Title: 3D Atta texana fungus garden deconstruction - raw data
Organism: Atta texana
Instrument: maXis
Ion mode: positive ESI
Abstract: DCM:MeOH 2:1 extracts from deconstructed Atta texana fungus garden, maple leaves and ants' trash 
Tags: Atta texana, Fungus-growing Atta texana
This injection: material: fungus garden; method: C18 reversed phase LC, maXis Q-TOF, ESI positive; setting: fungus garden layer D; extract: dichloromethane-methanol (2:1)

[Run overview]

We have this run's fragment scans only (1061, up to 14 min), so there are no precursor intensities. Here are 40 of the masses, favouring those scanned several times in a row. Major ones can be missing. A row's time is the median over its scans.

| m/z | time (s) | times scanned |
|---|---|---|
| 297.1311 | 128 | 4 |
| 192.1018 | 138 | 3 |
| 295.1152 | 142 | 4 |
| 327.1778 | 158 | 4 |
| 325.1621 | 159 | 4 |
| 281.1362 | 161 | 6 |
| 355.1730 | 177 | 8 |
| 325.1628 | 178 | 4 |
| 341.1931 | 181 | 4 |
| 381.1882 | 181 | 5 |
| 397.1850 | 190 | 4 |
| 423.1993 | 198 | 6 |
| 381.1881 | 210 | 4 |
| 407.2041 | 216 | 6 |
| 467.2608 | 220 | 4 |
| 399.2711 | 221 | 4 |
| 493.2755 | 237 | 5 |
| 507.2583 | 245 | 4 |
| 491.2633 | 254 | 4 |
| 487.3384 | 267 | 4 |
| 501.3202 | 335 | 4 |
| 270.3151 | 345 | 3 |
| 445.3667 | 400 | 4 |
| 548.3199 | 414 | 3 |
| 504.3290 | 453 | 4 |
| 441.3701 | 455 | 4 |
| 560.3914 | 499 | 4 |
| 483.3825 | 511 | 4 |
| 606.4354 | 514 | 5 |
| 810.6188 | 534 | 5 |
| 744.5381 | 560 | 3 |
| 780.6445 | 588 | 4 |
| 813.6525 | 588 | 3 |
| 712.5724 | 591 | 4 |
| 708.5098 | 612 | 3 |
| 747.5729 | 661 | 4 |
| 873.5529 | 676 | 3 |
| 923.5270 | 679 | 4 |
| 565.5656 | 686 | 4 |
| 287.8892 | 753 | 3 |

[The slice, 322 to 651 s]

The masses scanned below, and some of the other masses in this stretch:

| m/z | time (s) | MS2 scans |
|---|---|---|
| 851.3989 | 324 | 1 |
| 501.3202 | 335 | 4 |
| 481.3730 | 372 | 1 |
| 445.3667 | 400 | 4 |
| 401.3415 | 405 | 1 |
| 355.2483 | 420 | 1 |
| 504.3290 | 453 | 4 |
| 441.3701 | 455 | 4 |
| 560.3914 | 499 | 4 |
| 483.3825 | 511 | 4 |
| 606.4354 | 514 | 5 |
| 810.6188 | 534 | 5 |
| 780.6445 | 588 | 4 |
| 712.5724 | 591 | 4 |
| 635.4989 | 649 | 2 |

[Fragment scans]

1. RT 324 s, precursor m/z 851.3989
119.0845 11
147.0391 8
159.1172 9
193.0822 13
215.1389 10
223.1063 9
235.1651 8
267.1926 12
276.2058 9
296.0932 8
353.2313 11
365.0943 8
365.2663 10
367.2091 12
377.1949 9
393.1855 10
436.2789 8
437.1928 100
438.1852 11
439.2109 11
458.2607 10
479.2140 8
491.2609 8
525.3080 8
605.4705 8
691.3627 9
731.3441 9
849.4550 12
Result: Best ion formula, uncertain: C48H60NaO12+. This ion alone may not settle the call.

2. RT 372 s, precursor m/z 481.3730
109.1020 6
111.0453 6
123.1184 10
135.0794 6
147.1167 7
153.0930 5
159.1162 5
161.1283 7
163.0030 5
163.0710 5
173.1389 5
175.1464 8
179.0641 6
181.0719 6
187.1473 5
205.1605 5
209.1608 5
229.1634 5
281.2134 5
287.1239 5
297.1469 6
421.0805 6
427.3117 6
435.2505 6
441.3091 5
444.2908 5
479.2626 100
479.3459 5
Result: Small ions: 147.1167 C11H15+, 109.1020 C8H13+. No formula scored well. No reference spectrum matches.

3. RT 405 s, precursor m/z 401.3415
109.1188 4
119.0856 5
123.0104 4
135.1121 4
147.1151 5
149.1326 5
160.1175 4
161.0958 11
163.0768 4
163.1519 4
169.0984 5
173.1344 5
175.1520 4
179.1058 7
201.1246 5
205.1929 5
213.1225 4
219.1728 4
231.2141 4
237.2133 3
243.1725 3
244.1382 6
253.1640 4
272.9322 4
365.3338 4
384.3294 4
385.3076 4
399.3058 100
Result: Peaks explained: 161.0958 C11H13O+, 149.1326 C11H17+. Best ion formula, uncertain: C27H45O2+. Some main peaks are unassigned, so the spectrum may be mixed.

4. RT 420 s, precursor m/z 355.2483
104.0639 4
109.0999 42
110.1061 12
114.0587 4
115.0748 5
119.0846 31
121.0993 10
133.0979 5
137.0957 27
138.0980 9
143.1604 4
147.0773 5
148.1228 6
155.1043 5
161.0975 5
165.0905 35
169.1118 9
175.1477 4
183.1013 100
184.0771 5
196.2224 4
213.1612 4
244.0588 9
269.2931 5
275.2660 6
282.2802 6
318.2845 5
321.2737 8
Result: Best ion formula, uncertain: C20H35O5+.

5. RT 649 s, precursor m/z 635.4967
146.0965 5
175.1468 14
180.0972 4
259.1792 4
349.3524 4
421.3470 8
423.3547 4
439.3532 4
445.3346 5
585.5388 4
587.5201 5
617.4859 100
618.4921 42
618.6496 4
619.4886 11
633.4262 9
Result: Mass differences fit H2O to 617.4859. Small ions: 146.0965 C10H12N+. Tentative formulas, best first: C35H68N2NaO6+ 0.09. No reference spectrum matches.

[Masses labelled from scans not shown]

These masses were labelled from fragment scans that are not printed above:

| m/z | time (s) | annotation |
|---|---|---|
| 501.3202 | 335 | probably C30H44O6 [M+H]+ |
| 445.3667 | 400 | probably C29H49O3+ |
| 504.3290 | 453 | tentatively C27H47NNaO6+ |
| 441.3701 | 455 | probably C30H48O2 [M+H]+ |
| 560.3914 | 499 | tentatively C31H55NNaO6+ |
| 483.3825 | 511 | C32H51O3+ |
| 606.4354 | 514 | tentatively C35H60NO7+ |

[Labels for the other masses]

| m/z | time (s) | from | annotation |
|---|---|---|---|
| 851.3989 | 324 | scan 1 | tentatively C48H60NaO12+ |
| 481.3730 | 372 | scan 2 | unassigned |
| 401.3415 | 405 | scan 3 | tentatively C27H45O2+ (the spectrum may be mixed) |
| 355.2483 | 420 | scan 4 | tentatively C20H35O5+ |
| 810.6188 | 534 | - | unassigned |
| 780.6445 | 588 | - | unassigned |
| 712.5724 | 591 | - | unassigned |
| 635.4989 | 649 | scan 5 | unassigned |